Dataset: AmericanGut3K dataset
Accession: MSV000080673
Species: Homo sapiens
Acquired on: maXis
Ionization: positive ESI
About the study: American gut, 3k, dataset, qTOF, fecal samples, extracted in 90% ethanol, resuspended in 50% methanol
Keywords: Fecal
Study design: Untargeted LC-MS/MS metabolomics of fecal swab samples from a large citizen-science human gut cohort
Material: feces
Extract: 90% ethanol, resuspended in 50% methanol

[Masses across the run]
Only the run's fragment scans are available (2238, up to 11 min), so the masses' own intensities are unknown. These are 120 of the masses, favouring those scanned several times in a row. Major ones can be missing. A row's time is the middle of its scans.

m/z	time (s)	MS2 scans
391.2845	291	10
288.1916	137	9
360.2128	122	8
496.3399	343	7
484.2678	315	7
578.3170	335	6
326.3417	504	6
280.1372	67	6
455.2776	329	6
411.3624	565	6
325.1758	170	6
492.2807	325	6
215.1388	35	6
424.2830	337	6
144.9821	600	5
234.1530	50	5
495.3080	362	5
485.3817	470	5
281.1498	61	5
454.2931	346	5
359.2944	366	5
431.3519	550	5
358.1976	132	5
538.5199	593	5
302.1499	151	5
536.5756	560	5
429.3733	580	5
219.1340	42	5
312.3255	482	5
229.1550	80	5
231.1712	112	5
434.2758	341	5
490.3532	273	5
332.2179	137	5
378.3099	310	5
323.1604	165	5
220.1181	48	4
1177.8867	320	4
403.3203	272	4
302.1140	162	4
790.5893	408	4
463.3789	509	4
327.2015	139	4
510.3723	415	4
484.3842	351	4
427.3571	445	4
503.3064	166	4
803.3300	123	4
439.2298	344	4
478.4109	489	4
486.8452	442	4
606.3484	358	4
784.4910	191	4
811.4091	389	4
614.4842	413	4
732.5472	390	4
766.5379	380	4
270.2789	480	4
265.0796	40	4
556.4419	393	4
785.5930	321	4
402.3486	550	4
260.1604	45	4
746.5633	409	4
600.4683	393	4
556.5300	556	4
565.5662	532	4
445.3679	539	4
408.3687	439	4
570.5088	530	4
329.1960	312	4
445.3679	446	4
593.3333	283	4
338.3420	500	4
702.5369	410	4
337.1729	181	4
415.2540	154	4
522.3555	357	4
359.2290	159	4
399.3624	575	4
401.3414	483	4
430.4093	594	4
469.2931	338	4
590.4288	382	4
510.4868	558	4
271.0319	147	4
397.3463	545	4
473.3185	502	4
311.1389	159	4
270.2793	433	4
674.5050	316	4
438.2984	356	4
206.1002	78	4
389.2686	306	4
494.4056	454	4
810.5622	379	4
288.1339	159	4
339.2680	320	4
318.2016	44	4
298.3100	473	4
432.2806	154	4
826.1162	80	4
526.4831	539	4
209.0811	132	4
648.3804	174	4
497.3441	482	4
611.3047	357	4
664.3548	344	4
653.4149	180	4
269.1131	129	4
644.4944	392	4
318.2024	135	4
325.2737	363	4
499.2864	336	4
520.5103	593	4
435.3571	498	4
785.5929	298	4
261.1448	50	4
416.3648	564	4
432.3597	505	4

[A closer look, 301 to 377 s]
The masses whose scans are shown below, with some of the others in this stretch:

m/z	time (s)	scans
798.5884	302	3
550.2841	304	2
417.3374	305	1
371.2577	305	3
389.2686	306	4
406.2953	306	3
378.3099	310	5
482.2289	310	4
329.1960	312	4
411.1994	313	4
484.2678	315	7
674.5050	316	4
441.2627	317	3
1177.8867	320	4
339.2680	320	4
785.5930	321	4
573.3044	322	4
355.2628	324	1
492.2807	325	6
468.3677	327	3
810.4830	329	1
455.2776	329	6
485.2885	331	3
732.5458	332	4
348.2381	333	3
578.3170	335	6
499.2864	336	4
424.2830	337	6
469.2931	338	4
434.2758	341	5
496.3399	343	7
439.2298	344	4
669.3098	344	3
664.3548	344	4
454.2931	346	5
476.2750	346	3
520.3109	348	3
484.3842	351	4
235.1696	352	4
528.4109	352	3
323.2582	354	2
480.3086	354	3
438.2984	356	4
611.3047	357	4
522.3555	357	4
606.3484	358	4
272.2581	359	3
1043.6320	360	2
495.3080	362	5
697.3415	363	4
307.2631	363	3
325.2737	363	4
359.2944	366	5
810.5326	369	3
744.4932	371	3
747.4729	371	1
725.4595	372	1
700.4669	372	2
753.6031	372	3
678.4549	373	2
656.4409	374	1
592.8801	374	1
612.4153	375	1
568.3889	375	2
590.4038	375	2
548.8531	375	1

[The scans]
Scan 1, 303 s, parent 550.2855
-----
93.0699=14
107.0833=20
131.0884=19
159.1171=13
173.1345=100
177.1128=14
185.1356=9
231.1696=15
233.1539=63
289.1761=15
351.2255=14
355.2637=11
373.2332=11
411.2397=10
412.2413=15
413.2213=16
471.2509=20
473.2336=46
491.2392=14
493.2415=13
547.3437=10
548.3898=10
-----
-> Best ion formula, uncertain: C25H44NO12+. A better scan would help confirm this.

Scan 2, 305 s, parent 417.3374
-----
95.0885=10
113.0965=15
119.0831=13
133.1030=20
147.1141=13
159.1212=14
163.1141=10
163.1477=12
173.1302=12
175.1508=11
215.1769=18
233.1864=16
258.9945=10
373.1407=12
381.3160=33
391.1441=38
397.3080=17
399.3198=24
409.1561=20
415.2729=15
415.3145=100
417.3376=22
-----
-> Best ion formula, uncertain: C27H45O3+. Much of the strong signal is not assigned to this ion.

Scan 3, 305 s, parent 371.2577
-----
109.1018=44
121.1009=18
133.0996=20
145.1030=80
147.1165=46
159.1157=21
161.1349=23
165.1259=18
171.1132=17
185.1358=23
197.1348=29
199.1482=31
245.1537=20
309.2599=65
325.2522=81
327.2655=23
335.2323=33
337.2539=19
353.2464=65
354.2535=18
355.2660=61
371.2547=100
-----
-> Mass differences fit H2O to 353.2464, CH2O2 to 325.2522. Small ions: 147.1165 C11H15+, 121.1009 C9H13+. No formula scored well. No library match.

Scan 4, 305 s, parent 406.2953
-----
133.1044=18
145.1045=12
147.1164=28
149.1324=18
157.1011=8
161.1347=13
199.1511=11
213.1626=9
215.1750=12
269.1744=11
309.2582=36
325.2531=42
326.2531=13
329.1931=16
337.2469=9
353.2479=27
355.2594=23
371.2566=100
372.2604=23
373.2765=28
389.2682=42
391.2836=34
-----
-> C24H40NO4+; most likely C24H36O4 as [M+NH4]+. No structure assigned. Likely class: Steroids and steroid derivatives.
Peaks: 389.2682 C24H37O4+ (NH3 lost); 371.2566 C24H35O3+ (H2O + NH3 lost); 353.2479 C24H33O2+ (2 H2O + NH3 lost); 325.2531 C23H33O+; 309.2582 C23H33+; 269.1744 C15H25O4+; 157.1011 C12H13+; 149.1324 C11H17+; 147.1164 C11H15+
Chance of each structure for C24H36O4 [M+NH4]+: 3,12-Diketocholanic acid, CC(CCC(=O)O)C1CCC2C3CCC4CC(=O)CCC4(C)C3CC(=O)C12C 0.25; 3,7-Diketocholanic acid, CC(CCC(=O)O)C1CCC2C3C(=O)CC4CC(=O)CCC4(C)C3CCC12C 0.09; 3,6-Diketocholanic acid, CC(CCC(=O)O)C1CCC2C3CC(=O)C4CC(=O)CCC4(C)C3CCC12C 0.06; CC(CCC(=O)O)C1CCC2C3CCC4CCCC(=O)C4(C)C3CC(=O)C12C 0.04; something else 0.56

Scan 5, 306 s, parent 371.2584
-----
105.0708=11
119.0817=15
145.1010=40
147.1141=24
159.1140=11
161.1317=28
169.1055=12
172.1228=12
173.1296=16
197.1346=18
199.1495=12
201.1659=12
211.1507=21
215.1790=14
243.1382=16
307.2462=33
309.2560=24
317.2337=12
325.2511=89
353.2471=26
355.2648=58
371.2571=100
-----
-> Appears at about the same time as scan 4, and together they fit one molecule, C24H36O4, as [M+NH4]+ there and [M+H-H2O]+ here. So this ion is probably C24H35O3+.

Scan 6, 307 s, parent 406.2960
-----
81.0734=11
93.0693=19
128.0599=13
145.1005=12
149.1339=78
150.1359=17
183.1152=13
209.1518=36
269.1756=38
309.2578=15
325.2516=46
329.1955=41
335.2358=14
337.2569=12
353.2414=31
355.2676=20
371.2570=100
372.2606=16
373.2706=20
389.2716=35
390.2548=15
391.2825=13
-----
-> Ion formula C24H40NO4+; adduct and structure open.

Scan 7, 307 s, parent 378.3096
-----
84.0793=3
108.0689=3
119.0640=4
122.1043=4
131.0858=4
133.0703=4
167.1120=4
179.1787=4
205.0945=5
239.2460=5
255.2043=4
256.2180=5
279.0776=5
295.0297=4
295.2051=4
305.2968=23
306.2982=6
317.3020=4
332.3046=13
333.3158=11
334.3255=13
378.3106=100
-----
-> Mass differences fit CH2O2 to 332.3046. Small ions: 131.0858 C10H11+. No formula scored well. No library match.

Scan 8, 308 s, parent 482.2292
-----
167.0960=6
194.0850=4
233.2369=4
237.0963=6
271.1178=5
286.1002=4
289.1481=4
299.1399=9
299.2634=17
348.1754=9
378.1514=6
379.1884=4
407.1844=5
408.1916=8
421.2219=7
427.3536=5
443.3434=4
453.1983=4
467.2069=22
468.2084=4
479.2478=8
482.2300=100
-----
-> No formula scored well. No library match.

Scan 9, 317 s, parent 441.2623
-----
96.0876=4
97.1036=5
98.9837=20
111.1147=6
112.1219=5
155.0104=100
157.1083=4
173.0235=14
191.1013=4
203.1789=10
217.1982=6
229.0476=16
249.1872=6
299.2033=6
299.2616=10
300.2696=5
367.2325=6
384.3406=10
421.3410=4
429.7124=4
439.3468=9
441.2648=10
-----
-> Ranked ion formulas (unconfirmed): C20H42O8P+ 0.20. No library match.

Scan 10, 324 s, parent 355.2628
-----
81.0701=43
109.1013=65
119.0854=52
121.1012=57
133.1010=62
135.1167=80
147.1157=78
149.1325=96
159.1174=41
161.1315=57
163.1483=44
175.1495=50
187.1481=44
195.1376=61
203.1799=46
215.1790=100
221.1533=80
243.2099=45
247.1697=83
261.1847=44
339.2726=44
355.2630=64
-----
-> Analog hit: ChenoDeoxyCholic acid | CC(CCC(=O)O)C1CCC2C3C(O)CC4CC(O)CCC4(C)C3CCC12C | [M+H-2H2O]+ | delta -2.0157 | -H2. (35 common, 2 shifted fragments) Ion formula C24H35O2+. The scaffold is a hypothesis.
Peaks: 355.2630 C24H35O2+ (precursor); 261.1847 C17H25O2+ (C7H10 lost); 247.1697 C16H23O2+; 243.2099 C18H27+; 221.1533 C14H21O2+; 215.1790 C16H23+; 203.1799 C15H23+; 195.1376 C12H19O2+; 187.1481 C14H19+; 163.1483 C12H19+; 161.1315 C12H17+; 159.1174 C12H15+; 149.1325 C11H17+; 135.1167 C10H15+; 121.1012 C9H13+; 119.0854 C9H11+; 109.1013 C8H13+; 81.0701 C6H9+

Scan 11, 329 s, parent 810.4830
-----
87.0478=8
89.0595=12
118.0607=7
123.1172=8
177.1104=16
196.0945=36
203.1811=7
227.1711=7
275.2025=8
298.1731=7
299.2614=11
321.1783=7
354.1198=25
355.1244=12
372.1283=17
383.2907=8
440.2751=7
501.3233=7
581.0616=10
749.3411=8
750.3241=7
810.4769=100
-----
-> Small ions: 123.1172 C9H15+, 89.0595 C4H9O2+. No formula scored well. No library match.

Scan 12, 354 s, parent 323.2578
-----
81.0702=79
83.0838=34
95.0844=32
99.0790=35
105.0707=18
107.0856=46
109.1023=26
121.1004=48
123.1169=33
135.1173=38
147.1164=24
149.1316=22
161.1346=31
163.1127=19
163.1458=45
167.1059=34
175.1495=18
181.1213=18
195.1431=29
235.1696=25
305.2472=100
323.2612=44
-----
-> Ion formula C20H35O3+; adduct and structure open.
Peaks: 323.2612 C20H35O3+ (precursor); 305.2472 C20H33O2+ (H2O lost); 235.1696 C15H23O2+ (C5H12O lost); 181.1213 C11H17O2+; 167.1059 C10H15O2+; 149.1316 C11H17+; 147.1164 C11H15+; 135.1173 C10H15+; 123.1169 C9H15+; 121.1004 C9H13+; 107.0856 C8H11+; 105.0707 C8H9+; 81.0702 C6H9+

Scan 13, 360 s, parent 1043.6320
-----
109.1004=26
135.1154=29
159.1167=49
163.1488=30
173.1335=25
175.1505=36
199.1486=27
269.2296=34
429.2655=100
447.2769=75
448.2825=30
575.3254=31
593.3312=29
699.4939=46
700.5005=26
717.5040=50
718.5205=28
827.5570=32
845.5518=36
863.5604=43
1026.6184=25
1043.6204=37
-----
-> Small ions: 159.1167 C12H15+, 109.1004 C8H13+. No formula scored well. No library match.

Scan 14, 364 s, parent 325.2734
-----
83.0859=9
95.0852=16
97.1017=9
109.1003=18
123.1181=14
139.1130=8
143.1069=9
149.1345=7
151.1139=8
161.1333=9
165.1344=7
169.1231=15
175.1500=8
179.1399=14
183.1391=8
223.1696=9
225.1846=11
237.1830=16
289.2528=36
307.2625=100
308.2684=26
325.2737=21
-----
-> Ion formula C20H37O3+; adduct and structure open.
Peaks: 307.2625 C20H35O2+ (H2O lost); 289.2528 C20H33O+ (2 H2O lost); 225.1846 C14H25O2+; 223.1696 C14H23O2+; 169.1231 C10H17O2+; 161.1333 C12H17+; 143.1069 C8H15O2+; 109.1003 C8H13+; 97.1017 C7H13+; 95.0852 C7H11+; 83.0859 C6H11+

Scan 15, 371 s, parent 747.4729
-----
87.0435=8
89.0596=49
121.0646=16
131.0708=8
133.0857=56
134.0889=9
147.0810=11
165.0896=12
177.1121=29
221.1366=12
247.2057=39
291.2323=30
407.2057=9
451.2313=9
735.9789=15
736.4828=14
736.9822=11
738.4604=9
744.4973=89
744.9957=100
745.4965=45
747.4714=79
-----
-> Small ions: 131.0708 C6H11O3+, 121.0646 C8H9O+, 89.0596 C4H9O2+, 87.0435 C4H7O2+. No formula scored well. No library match.

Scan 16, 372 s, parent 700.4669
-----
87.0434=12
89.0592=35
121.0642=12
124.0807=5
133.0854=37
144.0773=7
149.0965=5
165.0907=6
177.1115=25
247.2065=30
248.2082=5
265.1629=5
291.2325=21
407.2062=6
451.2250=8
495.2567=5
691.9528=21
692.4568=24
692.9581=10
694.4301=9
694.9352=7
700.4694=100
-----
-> Small ions: 149.0965 C10H13O+, 89.0592 C4H9O2+, 87.0434 C4H7O2+. No formula scored well. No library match.

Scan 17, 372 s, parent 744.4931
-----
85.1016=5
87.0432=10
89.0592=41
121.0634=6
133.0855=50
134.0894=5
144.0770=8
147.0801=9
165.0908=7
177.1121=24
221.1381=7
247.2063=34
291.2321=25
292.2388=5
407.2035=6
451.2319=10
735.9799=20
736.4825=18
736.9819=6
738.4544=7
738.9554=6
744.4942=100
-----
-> Small ions: 144.0770 C5H10N3O2+, 89.0592 C4H9O2+, 85.1016 C6H13+. No formula scored well. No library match.

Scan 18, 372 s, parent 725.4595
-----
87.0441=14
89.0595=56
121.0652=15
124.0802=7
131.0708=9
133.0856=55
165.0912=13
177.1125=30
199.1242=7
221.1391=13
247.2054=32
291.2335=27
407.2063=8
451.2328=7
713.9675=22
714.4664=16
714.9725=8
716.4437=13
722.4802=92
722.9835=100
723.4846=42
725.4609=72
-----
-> Small ions: 165.0912 C10H13O2+, 131.0708 C6H11O3+, 121.0652 C8H9O+, 89.0595 C4H9O2+, 87.0441 C4H7O2+. No formula scored well. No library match.

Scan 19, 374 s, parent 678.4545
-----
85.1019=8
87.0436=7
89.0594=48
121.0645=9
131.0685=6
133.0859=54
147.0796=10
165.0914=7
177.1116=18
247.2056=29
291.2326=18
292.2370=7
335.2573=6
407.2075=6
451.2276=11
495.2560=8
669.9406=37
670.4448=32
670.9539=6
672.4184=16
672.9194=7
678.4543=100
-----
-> Small ions: 165.0914 C10H13O2+, 121.0645 C8H9O+, 89.0594 C4H9O2+, 87.0436 C4H7O2+. No formula scored well. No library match.

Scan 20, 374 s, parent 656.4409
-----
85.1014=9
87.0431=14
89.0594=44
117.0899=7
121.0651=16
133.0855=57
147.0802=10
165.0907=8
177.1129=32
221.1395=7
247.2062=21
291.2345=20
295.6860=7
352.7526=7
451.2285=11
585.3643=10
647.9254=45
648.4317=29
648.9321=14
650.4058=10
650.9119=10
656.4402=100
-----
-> Small ions: 121.0651 C8H9O+, 89.0594 C4H9O2+, 85.1014 C6H13+. No formula scored well. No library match.

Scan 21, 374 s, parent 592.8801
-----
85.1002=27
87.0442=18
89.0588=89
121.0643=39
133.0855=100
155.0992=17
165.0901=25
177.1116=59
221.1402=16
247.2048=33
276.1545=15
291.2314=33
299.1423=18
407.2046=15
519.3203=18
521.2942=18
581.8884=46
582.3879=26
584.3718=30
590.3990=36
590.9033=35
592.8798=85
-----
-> Small ions: 87.0442 C4H7O2+. No formula scored well. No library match.

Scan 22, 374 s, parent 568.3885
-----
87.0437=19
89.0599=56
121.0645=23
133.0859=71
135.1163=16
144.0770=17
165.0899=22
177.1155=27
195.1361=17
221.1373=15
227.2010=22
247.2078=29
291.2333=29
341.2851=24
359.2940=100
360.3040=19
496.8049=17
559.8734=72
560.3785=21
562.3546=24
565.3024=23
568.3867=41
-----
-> Small ions: 135.1163 C10H15+, 121.0645 C8H9O+, 89.0599 C4H9O2+, 87.0437 C4H7O2+. No formula scored well. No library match.

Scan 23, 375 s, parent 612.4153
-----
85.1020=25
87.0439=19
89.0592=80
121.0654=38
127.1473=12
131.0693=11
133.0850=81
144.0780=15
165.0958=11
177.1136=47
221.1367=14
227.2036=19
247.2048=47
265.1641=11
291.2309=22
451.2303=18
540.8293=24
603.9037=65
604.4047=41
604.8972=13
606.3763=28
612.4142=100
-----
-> Small ions: 127.1473 C9H19+, 121.0654 C8H9O+, 89.0592 C4H9O2+, 87.0439 C4H7O2+. No formula scored well. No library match.

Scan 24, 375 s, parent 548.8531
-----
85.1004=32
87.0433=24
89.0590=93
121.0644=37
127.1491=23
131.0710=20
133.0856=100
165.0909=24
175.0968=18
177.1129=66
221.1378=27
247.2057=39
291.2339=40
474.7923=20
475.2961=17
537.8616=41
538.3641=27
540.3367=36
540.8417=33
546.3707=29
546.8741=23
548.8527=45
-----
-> Small ions: 121.0644 C8H9O+, 89.0590 C4H9O2+, 87.0433 C4H7O2+. No formula scored well. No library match.

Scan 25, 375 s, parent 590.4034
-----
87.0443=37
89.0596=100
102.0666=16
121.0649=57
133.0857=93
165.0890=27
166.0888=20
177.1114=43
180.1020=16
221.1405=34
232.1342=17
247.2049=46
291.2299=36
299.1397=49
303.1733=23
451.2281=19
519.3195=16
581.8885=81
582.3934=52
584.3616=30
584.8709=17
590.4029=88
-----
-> Small ions: 121.0649 C8H9O+, 89.0596 C4H9O2+, 87.0443 C4H7O2+. No formula scored well. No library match.

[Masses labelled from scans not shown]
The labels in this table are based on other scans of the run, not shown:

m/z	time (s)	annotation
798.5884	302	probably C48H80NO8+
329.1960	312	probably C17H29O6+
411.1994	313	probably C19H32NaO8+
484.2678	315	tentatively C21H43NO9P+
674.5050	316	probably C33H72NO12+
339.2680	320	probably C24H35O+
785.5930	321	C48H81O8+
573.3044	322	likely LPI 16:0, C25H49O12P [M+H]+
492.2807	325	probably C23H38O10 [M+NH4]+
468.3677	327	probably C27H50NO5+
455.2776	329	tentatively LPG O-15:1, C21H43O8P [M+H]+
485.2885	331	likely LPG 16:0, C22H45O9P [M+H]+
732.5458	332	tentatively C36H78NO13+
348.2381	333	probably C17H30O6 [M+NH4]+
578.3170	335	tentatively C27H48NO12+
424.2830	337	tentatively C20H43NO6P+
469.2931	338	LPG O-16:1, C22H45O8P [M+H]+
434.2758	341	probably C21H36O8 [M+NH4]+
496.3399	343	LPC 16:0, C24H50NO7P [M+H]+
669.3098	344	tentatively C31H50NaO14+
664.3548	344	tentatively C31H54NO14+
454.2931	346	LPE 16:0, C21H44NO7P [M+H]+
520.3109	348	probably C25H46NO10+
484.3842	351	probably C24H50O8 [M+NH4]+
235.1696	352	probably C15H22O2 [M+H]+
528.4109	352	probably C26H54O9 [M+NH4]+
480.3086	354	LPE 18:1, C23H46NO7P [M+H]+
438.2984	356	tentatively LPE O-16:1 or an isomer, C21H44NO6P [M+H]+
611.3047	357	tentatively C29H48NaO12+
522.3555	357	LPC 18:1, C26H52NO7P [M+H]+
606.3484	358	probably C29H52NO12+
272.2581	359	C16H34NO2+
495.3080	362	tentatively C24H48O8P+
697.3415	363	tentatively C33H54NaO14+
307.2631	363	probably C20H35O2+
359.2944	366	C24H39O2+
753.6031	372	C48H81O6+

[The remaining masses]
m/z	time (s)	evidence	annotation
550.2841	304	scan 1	tentatively C25H44NO12+
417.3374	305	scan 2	tentatively C27H45O3+ (the spectrum may be mixed)
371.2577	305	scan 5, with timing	probably [M+H-H2O]+ of the molecule that gives 406.2953 (C24H36O4)
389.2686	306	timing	probably [M+H]+ of the molecule that gives 406.2953 (C24H36O4)
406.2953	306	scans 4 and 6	probably C24H36O4 [M+NH4]+
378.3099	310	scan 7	unassigned
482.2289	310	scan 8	unassigned
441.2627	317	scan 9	unassigned
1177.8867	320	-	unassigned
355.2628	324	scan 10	C24H35O2+
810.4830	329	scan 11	unassigned
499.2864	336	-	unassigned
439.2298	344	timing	probably [M+Na]+ of the molecule that gives 434.2758 (C21H36O8)
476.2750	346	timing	probably [M+Na]+ of the molecule that gives 454.2931 (LPE 16:0)
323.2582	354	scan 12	C20H35O3+
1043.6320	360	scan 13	unassigned
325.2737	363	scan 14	C20H37O3+
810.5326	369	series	likely an ethoxylated polymer, one of a series with steps of C2H4O
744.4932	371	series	likely an ethoxylated polymer, one of a series with steps of C2H4O
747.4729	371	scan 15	unassigned
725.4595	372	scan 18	unassigned
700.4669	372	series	likely an ethoxylated polymer, one of a series with steps of C2H4O
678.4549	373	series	likely an ethoxylated polymer, one of a series with steps of C2H4O
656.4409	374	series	likely an ethoxylated polymer, one of a series with steps of C2H4O
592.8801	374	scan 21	unassigned
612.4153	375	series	likely an ethoxylated polymer, one of a series with steps of C2H4O
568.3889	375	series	likely an ethoxylated polymer, one of a series with steps of C2H4O
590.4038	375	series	likely an ethoxylated polymer, one of a series with steps of C2H4O
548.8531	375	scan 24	unassigned

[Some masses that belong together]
- At 306 s, 3 masses probably come from one molecule, C24H36O4: 406.2953 [M+NH4]+, 389.2686 [M+H]+ and 371.2577 [M+H-H2O]+.
- At 341 s, 2 masses probably come from one molecule, C21H36O8: 434.2758 [M+NH4]+ and 439.2298 [M+Na]+.
- At 346 s, 2 masses probably come from one molecule, LPE 16:0 (C21H44NO7P): 454.2931 [M+H]+ and 476.2750 [M+Na]+.